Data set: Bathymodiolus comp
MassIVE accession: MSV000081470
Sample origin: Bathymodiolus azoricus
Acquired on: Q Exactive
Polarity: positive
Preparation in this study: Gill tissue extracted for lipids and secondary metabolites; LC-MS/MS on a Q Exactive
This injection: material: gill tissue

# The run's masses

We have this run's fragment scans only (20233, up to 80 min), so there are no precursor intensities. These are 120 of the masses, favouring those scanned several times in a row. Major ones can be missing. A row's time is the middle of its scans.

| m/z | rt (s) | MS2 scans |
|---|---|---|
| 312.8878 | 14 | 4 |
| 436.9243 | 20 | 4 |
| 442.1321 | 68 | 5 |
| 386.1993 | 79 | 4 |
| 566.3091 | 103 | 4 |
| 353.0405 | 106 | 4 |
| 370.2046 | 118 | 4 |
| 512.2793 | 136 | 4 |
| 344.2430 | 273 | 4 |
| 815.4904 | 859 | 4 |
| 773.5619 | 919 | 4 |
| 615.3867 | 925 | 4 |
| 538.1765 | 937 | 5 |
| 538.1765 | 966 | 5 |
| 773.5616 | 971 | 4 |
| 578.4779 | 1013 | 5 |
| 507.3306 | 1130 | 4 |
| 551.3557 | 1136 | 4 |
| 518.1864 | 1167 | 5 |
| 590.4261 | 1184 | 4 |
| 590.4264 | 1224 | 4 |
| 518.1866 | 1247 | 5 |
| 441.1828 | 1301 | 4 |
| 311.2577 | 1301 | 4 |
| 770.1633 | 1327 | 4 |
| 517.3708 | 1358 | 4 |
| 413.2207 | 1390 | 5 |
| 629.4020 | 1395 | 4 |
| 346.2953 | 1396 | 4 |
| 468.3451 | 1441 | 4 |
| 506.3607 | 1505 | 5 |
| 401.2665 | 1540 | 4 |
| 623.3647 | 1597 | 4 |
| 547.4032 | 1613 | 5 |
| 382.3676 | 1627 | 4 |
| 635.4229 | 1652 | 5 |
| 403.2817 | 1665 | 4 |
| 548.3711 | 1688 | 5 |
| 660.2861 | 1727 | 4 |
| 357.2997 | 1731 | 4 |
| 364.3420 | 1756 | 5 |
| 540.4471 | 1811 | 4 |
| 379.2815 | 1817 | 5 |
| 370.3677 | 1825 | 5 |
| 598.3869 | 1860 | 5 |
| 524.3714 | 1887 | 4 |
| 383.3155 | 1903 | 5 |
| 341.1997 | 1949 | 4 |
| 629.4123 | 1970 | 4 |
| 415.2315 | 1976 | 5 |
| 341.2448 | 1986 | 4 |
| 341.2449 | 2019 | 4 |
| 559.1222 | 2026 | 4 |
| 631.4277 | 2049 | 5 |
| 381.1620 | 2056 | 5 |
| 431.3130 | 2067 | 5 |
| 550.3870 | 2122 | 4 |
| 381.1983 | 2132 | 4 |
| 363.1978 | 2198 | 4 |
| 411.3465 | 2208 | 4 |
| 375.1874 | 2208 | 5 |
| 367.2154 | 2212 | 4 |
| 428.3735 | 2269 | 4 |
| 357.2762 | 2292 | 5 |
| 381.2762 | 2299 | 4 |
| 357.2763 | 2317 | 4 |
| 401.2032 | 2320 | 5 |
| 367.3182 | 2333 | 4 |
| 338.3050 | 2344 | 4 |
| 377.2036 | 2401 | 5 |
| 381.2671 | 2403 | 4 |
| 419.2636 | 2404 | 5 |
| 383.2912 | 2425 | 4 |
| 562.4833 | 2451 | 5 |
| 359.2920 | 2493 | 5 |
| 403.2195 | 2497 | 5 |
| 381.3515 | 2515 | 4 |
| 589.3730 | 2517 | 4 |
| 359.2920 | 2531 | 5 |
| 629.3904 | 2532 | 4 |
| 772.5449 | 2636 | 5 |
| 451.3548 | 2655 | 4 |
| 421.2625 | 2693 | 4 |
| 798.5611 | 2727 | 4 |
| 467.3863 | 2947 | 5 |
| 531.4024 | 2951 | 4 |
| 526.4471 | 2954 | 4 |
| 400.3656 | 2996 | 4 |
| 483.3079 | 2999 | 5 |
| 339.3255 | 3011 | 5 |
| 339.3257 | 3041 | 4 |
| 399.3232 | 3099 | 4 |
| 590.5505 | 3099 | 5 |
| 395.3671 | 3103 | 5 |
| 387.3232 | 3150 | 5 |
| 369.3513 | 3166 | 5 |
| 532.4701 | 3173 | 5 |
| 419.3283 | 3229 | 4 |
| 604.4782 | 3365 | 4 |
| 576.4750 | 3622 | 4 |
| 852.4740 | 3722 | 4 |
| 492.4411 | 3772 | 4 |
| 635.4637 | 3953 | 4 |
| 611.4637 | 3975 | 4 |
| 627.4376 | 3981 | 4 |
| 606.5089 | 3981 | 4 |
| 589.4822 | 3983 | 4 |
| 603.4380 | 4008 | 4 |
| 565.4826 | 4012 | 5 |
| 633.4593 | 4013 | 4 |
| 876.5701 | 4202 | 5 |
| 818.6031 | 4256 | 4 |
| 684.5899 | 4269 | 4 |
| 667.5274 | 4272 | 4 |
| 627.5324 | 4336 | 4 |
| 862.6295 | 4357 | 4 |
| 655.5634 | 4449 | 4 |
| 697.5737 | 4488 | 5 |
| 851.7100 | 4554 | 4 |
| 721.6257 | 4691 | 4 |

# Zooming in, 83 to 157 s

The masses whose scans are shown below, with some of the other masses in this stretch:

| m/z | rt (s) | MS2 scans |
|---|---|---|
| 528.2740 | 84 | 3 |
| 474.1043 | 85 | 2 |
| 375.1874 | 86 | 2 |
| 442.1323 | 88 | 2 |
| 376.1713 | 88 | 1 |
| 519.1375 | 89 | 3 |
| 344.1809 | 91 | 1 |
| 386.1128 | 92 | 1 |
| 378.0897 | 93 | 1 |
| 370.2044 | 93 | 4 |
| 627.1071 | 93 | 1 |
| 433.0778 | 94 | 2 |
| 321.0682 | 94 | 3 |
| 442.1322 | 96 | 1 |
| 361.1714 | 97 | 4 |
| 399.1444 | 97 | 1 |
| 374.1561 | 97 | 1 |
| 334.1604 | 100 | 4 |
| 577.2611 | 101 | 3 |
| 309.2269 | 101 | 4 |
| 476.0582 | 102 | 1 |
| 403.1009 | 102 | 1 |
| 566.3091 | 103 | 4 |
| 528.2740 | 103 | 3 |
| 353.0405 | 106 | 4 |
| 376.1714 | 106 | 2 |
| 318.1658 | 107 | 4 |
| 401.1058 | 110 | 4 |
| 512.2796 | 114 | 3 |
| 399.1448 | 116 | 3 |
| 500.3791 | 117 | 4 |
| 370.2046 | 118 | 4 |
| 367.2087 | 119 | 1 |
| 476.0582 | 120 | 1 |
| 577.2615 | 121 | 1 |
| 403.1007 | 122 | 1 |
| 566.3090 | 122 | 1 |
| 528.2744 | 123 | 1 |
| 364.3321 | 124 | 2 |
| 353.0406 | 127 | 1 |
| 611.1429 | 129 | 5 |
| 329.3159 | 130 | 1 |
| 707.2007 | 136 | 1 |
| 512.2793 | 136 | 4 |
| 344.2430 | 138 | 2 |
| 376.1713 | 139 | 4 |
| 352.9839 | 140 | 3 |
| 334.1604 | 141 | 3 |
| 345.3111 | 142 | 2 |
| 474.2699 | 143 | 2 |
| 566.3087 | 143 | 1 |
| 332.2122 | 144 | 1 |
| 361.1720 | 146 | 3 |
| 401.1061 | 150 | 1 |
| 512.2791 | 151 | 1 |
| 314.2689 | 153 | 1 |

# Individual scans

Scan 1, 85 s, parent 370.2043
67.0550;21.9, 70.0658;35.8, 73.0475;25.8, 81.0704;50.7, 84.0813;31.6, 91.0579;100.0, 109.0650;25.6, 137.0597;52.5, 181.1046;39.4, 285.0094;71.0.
Tentative composition C19H32NO4S+. (p = 0.56).
Peak formulas, by exact mass: 181.1046 C11H17S+ | 137.0597 C8H9O2+ | 109.0650 C7H9O+ | 91.0579 C4H11S+ | 84.0813 C5H10N+ | 81.0704 C6H9+ | 70.0658 C4H8N+ | 67.0550 C5H7+

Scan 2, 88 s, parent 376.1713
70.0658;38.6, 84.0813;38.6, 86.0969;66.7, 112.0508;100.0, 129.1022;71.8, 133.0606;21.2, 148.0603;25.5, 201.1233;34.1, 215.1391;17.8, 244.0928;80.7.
Likely formula C15H25N3O8 ([M+H]+, ion C15H26N3O8+). (p = 0.97).
Peak formulas, by exact mass: 244.0928 C9H14N3O5+ | 215.1391 C10H19N2O3+ | 201.1233 C9H17N2O3+ | 148.0603 C5H10NO4+ | 133.0606 C4H9N2O3+ | 129.1022 C6H13N2O+ | 112.0508 C4H6N3O+ | 86.0969 C5H12N+ | 84.0813 C5H10N+ | 70.0658 C4H8N+

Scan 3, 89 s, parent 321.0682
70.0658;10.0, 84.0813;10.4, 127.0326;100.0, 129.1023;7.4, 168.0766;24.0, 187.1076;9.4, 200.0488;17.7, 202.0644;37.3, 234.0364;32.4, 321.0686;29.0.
Likely formula C10H16N4O4S2 ([M+H]+, ion C10H17N4O4S2+). (p = 0.87). Likely class: Carboxylic acids and derivatives.
Structure candidates for C10H16N4O4S2 [M+H]+, most likely first: Cn1cnc(SSCC(N)C(=O)O)c1CC(N)C(=O)O (in silico): 21% | other: 79%
Peak formulas, by exact mass: 321.0686 precursor | 234.0364 C7H12N3O2S2+ (loss of C3H5NO2) | 202.0644 C7H12N3O2S+ | 200.0488 C7H10N3O2S+ | 187.1076 C8H15N2O3+ | 168.0766 C7H10N3O2+ | 129.1023 C6H13N2O+ | 127.0326 C5H7N2S+ | 84.0813 C5H10N+ | 70.0658 C4H8N+

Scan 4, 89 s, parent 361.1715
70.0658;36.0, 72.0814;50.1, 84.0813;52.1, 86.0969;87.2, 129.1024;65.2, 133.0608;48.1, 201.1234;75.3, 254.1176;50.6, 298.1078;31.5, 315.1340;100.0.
Likely formula C14H24N4O7 ([M+H]+, ion C14H25N4O7+). (p = 0.99). Likely class: Polypeptides.
Peak formulas, by exact mass: 201.1234 C9H17N2O3+ | 133.0608 C4H9N2O3+ | 129.1024 C6H13N2O+ | 86.0969 C5H12N+ | 84.0813 C5H10N+ | 72.0814 C4H10N+ | 70.0658 C4H8N+

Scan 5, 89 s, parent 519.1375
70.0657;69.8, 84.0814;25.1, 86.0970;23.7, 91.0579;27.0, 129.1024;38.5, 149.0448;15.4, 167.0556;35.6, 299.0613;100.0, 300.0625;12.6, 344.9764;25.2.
Likely metal adduct ion. (p = 0.91)

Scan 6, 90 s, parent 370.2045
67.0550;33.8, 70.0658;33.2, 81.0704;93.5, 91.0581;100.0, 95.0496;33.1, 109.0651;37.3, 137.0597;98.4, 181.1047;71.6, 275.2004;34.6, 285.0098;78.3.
Tentative composition C19H32NO4S+. (p = 0.56).
Peak formulas, by exact mass: 275.2004 C18H27O2+ (loss of CH5NO2S) | 181.1047 C11H17S+ | 137.0597 C8H9O2+ | 109.0651 C7H9O+ | 95.0496 C6H7O+ | 91.0581 C4H11S+ | 81.0704 C6H9+ | 70.0658 C4H8N+ | 67.0550 C5H7+

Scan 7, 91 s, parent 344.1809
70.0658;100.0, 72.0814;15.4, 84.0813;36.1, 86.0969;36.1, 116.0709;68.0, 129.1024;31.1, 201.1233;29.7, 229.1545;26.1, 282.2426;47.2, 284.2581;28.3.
Tentative composition C15H26N3O6+. The call may need more than this one scan. (p = 0.60).
Peak formulas, by exact mass: 229.1545 C11H21N2O3+ | 201.1233 C9H17N2O3+ | 129.1024 C6H13N2O+ | 116.0709 C5H10NO2+ | 86.0969 C5H12N+ | 84.0813 C5H10N+ | 72.0814 C4H10N+ | 70.0658 C4H8N+

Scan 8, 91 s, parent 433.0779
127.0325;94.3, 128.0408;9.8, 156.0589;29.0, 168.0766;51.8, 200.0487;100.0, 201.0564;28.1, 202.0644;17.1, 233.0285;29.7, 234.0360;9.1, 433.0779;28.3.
Likely formula C14H20N6O4S3 ([M+H]+, ion C14H21N6O4S3+). (p = 0.88).
Structure candidates for C14H20N6O4S3 [M+H]+, most likely first: Cn1cnc(SSSc2ncn(C)c2CC(N)C(=O)O)c1CC(N)C(=O)O (in silico): 19% | other: 81%
Peak formulas, by exact mass: 433.0779 precursor | 202.0644 C7H12N3O2S+ | 200.0487 C7H10N3O2S+ | 168.0766 C7H10N3O2+ | 156.0589 C6H10N3S+ | 127.0325 C5H7N2S+

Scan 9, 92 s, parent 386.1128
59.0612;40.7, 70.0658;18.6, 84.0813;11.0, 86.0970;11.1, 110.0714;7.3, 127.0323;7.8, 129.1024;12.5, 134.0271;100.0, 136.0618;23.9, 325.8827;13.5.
Tentatively NC(CCSCC1OC(n2cnc3c(O)ncnc32)C(O)C1O)C(=O)O or a related isomer (C14H19N5O6S, [M+H]+). (p = 0.52). Likely class: 5'-deoxyribonucleosides.
Structure candidates for C14H19N5O6S [M+H]+, most likely first: NC(CCSCC1OC(n2cnc3c(O)ncnc32)C(O)C1O)C(=O)O: 42% | other: 58%
Peak formulas, by exact mass: 136.0618 C5H6N5+ | 134.0271 C4H8NO2S+ | 129.1024 C6H13N2O+ | 127.0323 C5H7N2S+ | 110.0714 C5H8N3+ | 86.0970 C5H12N+ | 84.0813 C5H10N+ | 70.0658 C4H8N+ | 59.0612 C2H7N2+

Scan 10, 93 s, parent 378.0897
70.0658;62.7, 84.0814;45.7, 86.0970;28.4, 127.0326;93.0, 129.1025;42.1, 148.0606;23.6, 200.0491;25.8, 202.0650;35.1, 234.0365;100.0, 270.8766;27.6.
Likely formula C12H19N5O5S2 ([M+H]+, ion C12H20N5O5S2+). This scan alone may not settle the call. (p = 0.74).
Structure candidates for C12H19N5O5S2 [M+H]+, most likely first: Cn1cnc(SSCC(N)C(=O)NCC(=O)O)c1CC(N)C(=O)O (in silico): 12% | other: 88%
Peak formulas, by exact mass: 234.0365 C7H12N3O2S2+ | 202.0650 C7H12N3O2S+ | 200.0491 C7H10N3O2S+ | 148.0606 C5H10NO4+ | 129.1025 C6H13N2O+ | 127.0326 C5H7N2S+ | 86.0970 C5H12N+ | 84.0814 C5H10N+ | 70.0658 C4H8N+

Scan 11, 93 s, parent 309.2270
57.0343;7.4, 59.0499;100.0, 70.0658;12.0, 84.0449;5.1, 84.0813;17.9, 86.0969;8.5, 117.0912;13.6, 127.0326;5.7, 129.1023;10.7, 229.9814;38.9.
Small ions: 129.1023 C6H13N2O+, 117.0912 C6H13O2+, 86.0969 C5H12N+, 84.0813 C5H10N+, 84.0449 C4H6NO+, 70.0658 C4H8N+. Commonly read as 84.0813 (lysine or pipecolate immonium), though other structures fit. Formula: undetermined. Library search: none.

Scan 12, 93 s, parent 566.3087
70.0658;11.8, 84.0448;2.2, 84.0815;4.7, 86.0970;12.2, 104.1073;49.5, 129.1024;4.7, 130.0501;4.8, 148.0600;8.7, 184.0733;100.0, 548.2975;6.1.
Likely formula C26H48NO10P ([M+H]+, ion C26H49NO10P+). (p = 0.84).
Structure candidates for C26H48NO10P [M+H]+, most likely first: CCCCCC(O)C=CC1C(O)CC(O)C1CC=CCC(=O)OC(CO)COP(=O)([O-])OCC[N+](C)(C)C (in silico): 21% | other: 79%
Peak formulas, by exact mass: 184.0733 C5H15NO4P+ | 148.0600 C5H10NO4+ | 130.0501 C5H8NO3+ | 104.1073 C5H14NO+ | 86.0970 C5H12N+ | 84.0815 C5H10N+ | 70.0658 C4H8N+

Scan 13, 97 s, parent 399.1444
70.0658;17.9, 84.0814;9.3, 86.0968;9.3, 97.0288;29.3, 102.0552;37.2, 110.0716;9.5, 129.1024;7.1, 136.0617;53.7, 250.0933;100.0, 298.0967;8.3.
C15H22N6O5S, [M+H]+: S-adenosyl-L-methionine or an isomer (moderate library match). C[S+](CCC(N)C(=O)[O-])CC1OC(n2cnc3c(N)ncnc32)C(O)C1O. Class: Nucleosides, nucleotides, and analogues / 5-deoxyribonucleosides.
Peak formulas, by exact mass: 298.0967 C11H16N5O3S+ | 250.0933 C10H12N5O3+ | 102.0552 C4H8NO2+ | 97.0288 C5H5O2+

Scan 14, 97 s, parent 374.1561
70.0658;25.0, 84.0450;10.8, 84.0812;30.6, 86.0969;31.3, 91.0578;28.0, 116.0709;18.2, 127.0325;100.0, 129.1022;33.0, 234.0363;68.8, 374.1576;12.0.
Small ions: 129.1022 C6H13N2O+, 116.0709 C5H10NO2+, 86.0969 C5H12N+, 84.0812 C5H10N+, 84.0450 C4H6NO+, 70.0658 C4H8N+. Commonly read as 84.0812 (lysine or pipecolate immonium), 70.0658 (proline immonium), though other structures fit. Formula: undetermined. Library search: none.

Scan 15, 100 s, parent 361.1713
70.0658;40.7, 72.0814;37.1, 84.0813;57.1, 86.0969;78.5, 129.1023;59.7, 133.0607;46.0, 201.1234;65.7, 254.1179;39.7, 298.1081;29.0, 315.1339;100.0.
Likely formula C14H24N4O7 ([M+H]+, ion C14H25N4O7+). (p = 0.99). Likely class: Polypeptides.
Peak formulas, by exact mass: 201.1234 C9H17N2O3+ | 133.0607 C4H9N2O3+ | 129.1023 C6H13N2O+ | 86.0969 C5H12N+ | 84.0813 C5H10N+ | 72.0814 C4H10N+ | 70.0658 C4H8N+

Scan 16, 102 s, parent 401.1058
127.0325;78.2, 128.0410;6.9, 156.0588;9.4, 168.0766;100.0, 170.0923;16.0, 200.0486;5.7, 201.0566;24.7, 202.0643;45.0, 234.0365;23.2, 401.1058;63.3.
Likely formula C14H20N6O4S2 ([M+H]+, ion C14H21N6O4S2+). (p = 0.95). Likely class: Carboxylic acids and derivatives.
Structure candidates for C14H20N6O4S2 [M+H]+, most likely first: ovothiol A disulfide, Cn1cnc(SSc2ncn(C)c2CC(N)C(=O)O)c1CC(N)C(=O)O: 44% | Cn1cnc(CC(N)C(=O)O)c1SSc1c(CC(N)C(=O)O)ncn1C: 14% | other: 42%
Peak formulas, by exact mass: 401.1058 precursor | 234.0365 C7H12N3O2S2+ | 202.0643 C7H12N3O2S+ | 200.0486 C7H10N3O2S+ | 170.0923 C7H12N3O2+ | 168.0766 C7H10N3O2+ | 156.0588 C6H10N3S+ | 127.0325 C5H7N2S+

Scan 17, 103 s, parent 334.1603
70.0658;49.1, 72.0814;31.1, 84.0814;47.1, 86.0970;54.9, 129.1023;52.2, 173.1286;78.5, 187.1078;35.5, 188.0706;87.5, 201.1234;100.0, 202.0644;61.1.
Likely formula C13H23N3O7 ([M+H]+, ion C13H24N3O7+). (p = 0.99). Likely class: Polypeptides.
Peak formulas, by exact mass: 201.1234 C9H17N2O3+ | 188.0706 C11H10NO2+ | 187.1078 C8H15N2O3+ | 173.1286 C8H17N2O2+ | 129.1023 C6H13N2O+ | 86.0970 C5H12N+ | 84.0814 C5H10N+ | 72.0814 C4H10N+ | 70.0658 C4H8N+

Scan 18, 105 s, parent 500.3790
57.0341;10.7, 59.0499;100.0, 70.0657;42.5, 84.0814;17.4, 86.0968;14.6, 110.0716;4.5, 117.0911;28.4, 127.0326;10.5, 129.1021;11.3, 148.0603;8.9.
The ion is C24H54NO9+. (p = 0.95).
Peak formulas, by exact mass: 117.0911 C6H13O2+ | 59.0499 C3H7O+ | 57.0341 C3H5O+

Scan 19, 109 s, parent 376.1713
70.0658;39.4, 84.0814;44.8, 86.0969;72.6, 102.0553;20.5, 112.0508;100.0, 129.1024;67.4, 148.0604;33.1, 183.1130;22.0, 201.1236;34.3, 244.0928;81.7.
Likely formula C15H25N3O8 ([M+H]+, ion C15H26N3O8+). (p = 0.98).
Peak formulas, by exact mass: 244.0928 C9H14N3O5+ | 201.1236 C9H17N2O3+ | 183.1130 C9H15N2O2+ | 148.0604 C5H10NO4+ | 129.1024 C6H13N2O+ | 112.0508 C4H6N3O+ | 102.0553 C4H8NO2+ | 86.0969 C5H12N+ | 84.0814 C5H10N+ | 70.0658 C4H8N+

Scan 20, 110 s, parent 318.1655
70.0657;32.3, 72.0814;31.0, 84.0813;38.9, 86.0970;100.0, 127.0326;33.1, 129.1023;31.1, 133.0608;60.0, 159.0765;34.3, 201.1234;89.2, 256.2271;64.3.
Likely formula C13H23N3O6 ([M+H]+, ion C13H24N3O6+). (p = 0.99).
Peak formulas, by exact mass: 201.1234 C9H17N2O3+ | 159.0765 C6H11N2O3+ | 133.0608 C4H9N2O3+ | 129.1023 C6H13N2O+ | 86.0970 C5H12N+ | 84.0813 C5H10N+ | 72.0814 C4H10N+ | 70.0657 C4H8N+

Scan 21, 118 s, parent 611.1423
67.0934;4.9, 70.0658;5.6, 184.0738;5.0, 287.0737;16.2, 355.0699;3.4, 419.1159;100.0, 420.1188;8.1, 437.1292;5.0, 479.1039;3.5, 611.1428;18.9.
Small ions: 70.0658 C4H8N+. Candidate ion formulas, none certain: C34H24N2NaO8+, score 0.31. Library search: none.

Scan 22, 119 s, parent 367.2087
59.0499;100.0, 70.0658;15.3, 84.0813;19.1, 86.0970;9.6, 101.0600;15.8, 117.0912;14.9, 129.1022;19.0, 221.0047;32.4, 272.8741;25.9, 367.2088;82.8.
Small ions: 129.1022 C6H13N2O+, 117.0912 C6H13O2+, 101.0600 C5H9O2+, 86.0970 C5H12N+, 84.0813 C5H10N+, 70.0658 C4H8N+. Commonly read as 84.0813 (lysine or pipecolate immonium), 70.0658 (proline immonium), though other structures fit. Formula: undetermined. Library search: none.

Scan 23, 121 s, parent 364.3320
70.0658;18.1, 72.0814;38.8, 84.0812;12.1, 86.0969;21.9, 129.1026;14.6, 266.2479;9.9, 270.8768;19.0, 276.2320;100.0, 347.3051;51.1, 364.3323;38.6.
Likely formula C22H41N3O ([M+H]+, ion C22H42N3O+). (p = 0.97).
Structure candidates for C22H41N3O [M+H]+, most likely first: CC(C)=CCCC(C)=CCCC(C)=CC(=O)NCCCNCCCCN (in silico): 10% | CC(C)=CCCC(C)=CCCC(C)=CC(=O)NCCCCNCCCN (in silico): 4% | other: 86%
Peak formulas, by exact mass: 364.3323 precursor | 276.2320 C18H30NO+ (loss of C4H12N2) | 266.2479 C17H32NO+ (loss of C5H10N2) | 129.1026 C6H13N2O+ | 86.0969 C5H12N+ | 84.0812 C5H10N+ | 72.0814 C4H10N+ | 70.0658 C4H8N+

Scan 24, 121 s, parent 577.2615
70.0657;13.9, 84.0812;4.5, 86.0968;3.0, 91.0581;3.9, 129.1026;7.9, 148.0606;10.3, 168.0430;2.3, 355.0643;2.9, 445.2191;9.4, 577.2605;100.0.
Small ions: 129.1026 C6H13N2O+, 86.0968 C5H12N+, 84.0812 C5H10N+, 70.0657 C4H8N+. Commonly read as 86.0968 (leucine or isoleucine immonium), 84.0812 (lysine or pipecolate immonium), 70.0657 (proline immonium), though other structures fit. Candidate ion formulas, none certain: C26H37N6O9+, score 0.18. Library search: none.

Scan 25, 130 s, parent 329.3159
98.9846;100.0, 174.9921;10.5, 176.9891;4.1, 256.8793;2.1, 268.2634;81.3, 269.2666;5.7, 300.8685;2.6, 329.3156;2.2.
Likely formula C19H40N2O2 ([M+H]+, ion C19H41N2O2+). Much of the strong signal is not assigned to this ion.

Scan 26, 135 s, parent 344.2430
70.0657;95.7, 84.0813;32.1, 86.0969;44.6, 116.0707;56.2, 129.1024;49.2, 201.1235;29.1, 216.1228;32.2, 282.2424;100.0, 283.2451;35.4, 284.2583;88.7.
Likely formula C18H33NO5 ([M+H]+, ion C18H34NO5+). (p = 0.94).
Structure candidates for C18H33NO5 [M+H]+, most likely first: N-Myristoyl Aspartic acid, CCCCCCCCCCCCCC(=O)NC(CC(=O)O)C(=O)O: 22% | 2-[carboxymethyl(tetradecanoyl)amino]acetic acid, CCCCCCCCCCCCCC(=O)N(CC(=O)O)CC(=O)O: 6% | other: 72%
Peak formulas, by exact mass: 216.1228 C10H18NO4+ | 116.0707 C5H10NO2+ | 86.0969 C5H12N+ | 84.0813 C5H10N+ | 70.0657 C4H8N+

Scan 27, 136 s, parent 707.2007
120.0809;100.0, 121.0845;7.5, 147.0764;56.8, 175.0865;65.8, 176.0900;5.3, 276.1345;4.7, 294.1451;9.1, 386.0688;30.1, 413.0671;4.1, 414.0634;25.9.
Small ions: 147.0764 C5H11N2O3+, 120.0809 C8H10N+. Commonly read as 120.0809 (phenylalanine immonium), though other structures fit. Formula: undetermined. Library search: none.

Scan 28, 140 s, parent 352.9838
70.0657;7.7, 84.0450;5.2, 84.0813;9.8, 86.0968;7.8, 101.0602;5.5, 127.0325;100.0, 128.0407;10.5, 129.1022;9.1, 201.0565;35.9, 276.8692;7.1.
Small ions: 129.1022 C6H13N2O+, 101.0602 C5H9O2+, 86.0968 C5H12N+, 84.0813 C5H10N+, 84.0450 C4H6NO+, 70.0657 C4H8N+. Formula: undetermined. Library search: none.

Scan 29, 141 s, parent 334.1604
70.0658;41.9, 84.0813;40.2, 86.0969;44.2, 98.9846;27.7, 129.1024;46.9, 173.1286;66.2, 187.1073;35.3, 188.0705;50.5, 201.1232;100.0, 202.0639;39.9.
Likely formula C13H23N3O7 ([M+H]+, ion C13H24N3O7+). (p = 0.98). Likely class: Polypeptides.
Peak formulas, by exact mass: 202.0639 C12H10O3+• | 201.1232 C9H17N2O3+ | 188.0705 C11H10NO2+ | 187.1073 C8H15N2O3+ | 173.1286 C8H17N2O2+ | 129.1024 C6H13N2O+ | 86.0969 C5H12N+ | 84.0813 C5H10N+ | 70.0658 C4H8N+

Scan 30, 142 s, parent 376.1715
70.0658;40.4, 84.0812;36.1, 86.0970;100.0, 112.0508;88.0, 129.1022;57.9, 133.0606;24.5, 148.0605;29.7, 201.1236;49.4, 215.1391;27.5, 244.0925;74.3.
Likely formula C15H25N3O8 ([M+H]+, ion C15H26N3O8+). (p = 0.98).
Peak formulas, by exact mass: 215.1391 C10H19N2O3+ | 201.1236 C9H17N2O3+ | 148.0605 C5H10NO4+ | 133.0606 C4H9N2O3+ | 129.1022 C6H13N2O+ | 112.0508 C4H6N3O+ | 86.0970 C5H12N+ | 84.0812 C5H10N+ | 70.0658 C4H8N+

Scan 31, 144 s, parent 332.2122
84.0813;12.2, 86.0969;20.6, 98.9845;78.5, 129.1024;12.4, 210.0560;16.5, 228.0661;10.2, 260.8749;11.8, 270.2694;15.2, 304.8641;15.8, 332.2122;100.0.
Small ions: 129.1024 C6H13N2O+, 86.0969 C5H12N+, 84.0813 C5H10N+. Commonly read as 86.0969 (leucine or isoleucine immonium), 84.0813 (lysine or pipecolate immonium), though other structures fit. Formula: undetermined. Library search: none.

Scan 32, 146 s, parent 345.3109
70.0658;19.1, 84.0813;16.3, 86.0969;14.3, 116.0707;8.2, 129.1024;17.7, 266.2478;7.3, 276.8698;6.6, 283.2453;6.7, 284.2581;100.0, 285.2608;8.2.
Tentative composition C19H41N2O3+.

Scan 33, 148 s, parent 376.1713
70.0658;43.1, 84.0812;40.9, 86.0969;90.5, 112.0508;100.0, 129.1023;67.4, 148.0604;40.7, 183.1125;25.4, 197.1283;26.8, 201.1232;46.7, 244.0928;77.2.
Likely formula C15H25N3O8 ([M+H]+, ion C15H26N3O8+). (p = 0.98).
Peak formulas, by exact mass: 244.0928 C9H14N3O5+ | 201.1232 C9H17N2O3+ | 197.1283 C10H17N2O2+ | 183.1125 C9H15N2O2+ | 148.0604 C5H10NO4+ | 129.1023 C6H13N2O+ | 112.0508 C4H6N3O+ | 86.0969 C5H12N+ | 84.0812 C5H10N+ | 70.0658 C4H8N+

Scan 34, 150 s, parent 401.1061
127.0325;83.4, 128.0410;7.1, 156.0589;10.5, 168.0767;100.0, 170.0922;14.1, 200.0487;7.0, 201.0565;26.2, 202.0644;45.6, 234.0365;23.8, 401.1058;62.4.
Likely formula C14H20N6O4S2 ([M+H]+, ion C14H21N6O4S2+). (p = 0.95). Likely class: Carboxylic acids and derivatives.
Structure candidates for C14H20N6O4S2 [M+H]+, most likely first: ovothiol A disulfide, Cn1cnc(SSc2ncn(C)c2CC(N)C(=O)O)c1CC(N)C(=O)O: 44% | Cn1cnc(CC(N)C(=O)O)c1SSc1c(CC(N)C(=O)O)ncn1C: 14% | other: 42%
Peak formulas, by exact mass: 401.1058 precursor | 234.0365 C7H12N3O2S2+ | 202.0644 C7H12N3O2S+ | 200.0487 C7H10N3O2S+ | 170.0922 C7H12N3O2+ | 168.0767 C7H10N3O2+ | 156.0589 C6H10N3S+ | 127.0325 C5H7N2S+

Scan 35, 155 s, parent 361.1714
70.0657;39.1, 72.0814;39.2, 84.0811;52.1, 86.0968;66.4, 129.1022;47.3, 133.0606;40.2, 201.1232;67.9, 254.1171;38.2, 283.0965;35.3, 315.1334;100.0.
Likely formula C14H24N4O7 ([M+H]+, ion C14H25N4O7+). (p = 0.98). Likely class: Polypeptides.
Peak formulas, by exact mass: 201.1232 C9H17N2O3+ | 133.0606 C4H9N2O3+ | 129.1022 C6H13N2O+ | 86.0968 C5H12N+ | 84.0811 C5H10N+ | 72.0814 C4H10N+ | 70.0657 C4H8N+

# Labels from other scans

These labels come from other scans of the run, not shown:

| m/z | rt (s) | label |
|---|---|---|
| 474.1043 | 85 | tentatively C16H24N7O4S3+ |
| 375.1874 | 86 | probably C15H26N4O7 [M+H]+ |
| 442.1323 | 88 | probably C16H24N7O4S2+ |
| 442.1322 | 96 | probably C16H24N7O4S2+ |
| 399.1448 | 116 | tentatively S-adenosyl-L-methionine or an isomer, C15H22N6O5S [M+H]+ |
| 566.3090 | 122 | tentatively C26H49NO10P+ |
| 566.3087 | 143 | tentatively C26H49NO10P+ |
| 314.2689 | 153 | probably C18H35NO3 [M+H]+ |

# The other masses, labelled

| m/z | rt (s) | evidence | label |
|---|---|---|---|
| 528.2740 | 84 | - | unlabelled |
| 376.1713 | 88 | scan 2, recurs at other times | probably C15H25N3O8 [M+H]+ (perhaps background, or a peak's tail) |
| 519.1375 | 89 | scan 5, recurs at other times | probably a metal adduct ion (perhaps background, or a peak's tail) |
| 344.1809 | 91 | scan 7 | tentatively C15H26N3O6+ |
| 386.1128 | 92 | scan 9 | tentatively NC(CCSCC1OC(n2cnc3c(O)ncnc32)C(O)C1O)C(=O)O or an isomer, C14H19N5O6S [M+H]+ |
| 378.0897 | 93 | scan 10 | probably C12H19N5O5S2 [M+H]+ |
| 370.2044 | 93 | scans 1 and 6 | tentatively C19H32NO4S+ |
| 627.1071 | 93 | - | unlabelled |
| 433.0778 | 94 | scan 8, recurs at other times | probably C14H20N6O4S3 [M+H]+ (perhaps background, or a peak's tail) |
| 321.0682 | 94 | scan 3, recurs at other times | probably C10H16N4O4S2 [M+H]+ (perhaps background, or a peak's tail) |
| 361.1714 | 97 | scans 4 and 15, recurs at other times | probably C14H24N4O7 [M+H]+ (perhaps background, or a peak's tail) |
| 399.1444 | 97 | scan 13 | tentatively S-adenosyl-L-methionine or an isomer, C15H22N6O5S [M+H]+ |
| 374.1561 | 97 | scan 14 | unlabelled |
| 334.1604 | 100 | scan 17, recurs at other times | probably C13H23N3O7 [M+H]+ (perhaps background, or a peak's tail) |
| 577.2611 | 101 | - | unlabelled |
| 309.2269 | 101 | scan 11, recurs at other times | unlabelled (perhaps background, or a peak's tail) |
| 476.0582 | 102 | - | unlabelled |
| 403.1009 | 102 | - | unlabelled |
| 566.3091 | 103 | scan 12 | probably C26H48NO10P [M+H]+ |
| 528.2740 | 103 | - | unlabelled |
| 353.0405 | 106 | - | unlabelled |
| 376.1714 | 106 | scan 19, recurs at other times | probably C15H25N3O8 [M+H]+ (perhaps background, or a peak's tail) |
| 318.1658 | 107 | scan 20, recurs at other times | probably C13H23N3O6 [M+H]+ (perhaps background, or a peak's tail) |
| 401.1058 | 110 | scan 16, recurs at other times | probably C14H20N6O4S2 [M+H]+ (perhaps background, or a peak's tail) |
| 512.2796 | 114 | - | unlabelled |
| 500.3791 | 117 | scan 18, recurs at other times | C24H54NO9+ (perhaps background, or a peak's tail) |
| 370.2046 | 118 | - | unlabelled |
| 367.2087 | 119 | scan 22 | unlabelled |
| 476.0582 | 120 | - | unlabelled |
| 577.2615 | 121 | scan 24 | unlabelled |
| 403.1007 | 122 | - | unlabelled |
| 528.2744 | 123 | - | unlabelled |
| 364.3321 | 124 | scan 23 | probably C22H41N3O [M+H]+ |
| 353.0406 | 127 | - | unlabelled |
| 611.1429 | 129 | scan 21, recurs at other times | unlabelled (perhaps background, or a peak's tail) |
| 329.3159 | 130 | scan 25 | probably C19H40N2O2 [M+H]+ (the spectrum may be mixed) |
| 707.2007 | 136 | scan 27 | unlabelled |
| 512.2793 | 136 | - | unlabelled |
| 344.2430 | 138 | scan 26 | probably C18H33NO5 [M+H]+ |
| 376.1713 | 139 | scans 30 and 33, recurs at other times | probably C15H25N3O8 [M+H]+ (perhaps background, or a peak's tail) |
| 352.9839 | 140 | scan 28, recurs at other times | unlabelled (perhaps background, or a peak's tail) |
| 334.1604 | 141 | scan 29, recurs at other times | probably C13H23N3O7 [M+H]+ (perhaps background, or a peak's tail) |
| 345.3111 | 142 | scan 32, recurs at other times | tentatively C19H41N2O3+ (perhaps background, or a peak's tail) |
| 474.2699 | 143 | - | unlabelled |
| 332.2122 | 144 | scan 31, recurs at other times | unlabelled (perhaps background, or a peak's tail) |
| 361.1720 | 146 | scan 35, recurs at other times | probably C14H24N4O7 [M+H]+ (perhaps background, or a peak's tail) |
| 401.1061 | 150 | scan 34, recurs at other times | probably C14H20N6O4S2 [M+H]+ (perhaps background, or a peak's tail) |
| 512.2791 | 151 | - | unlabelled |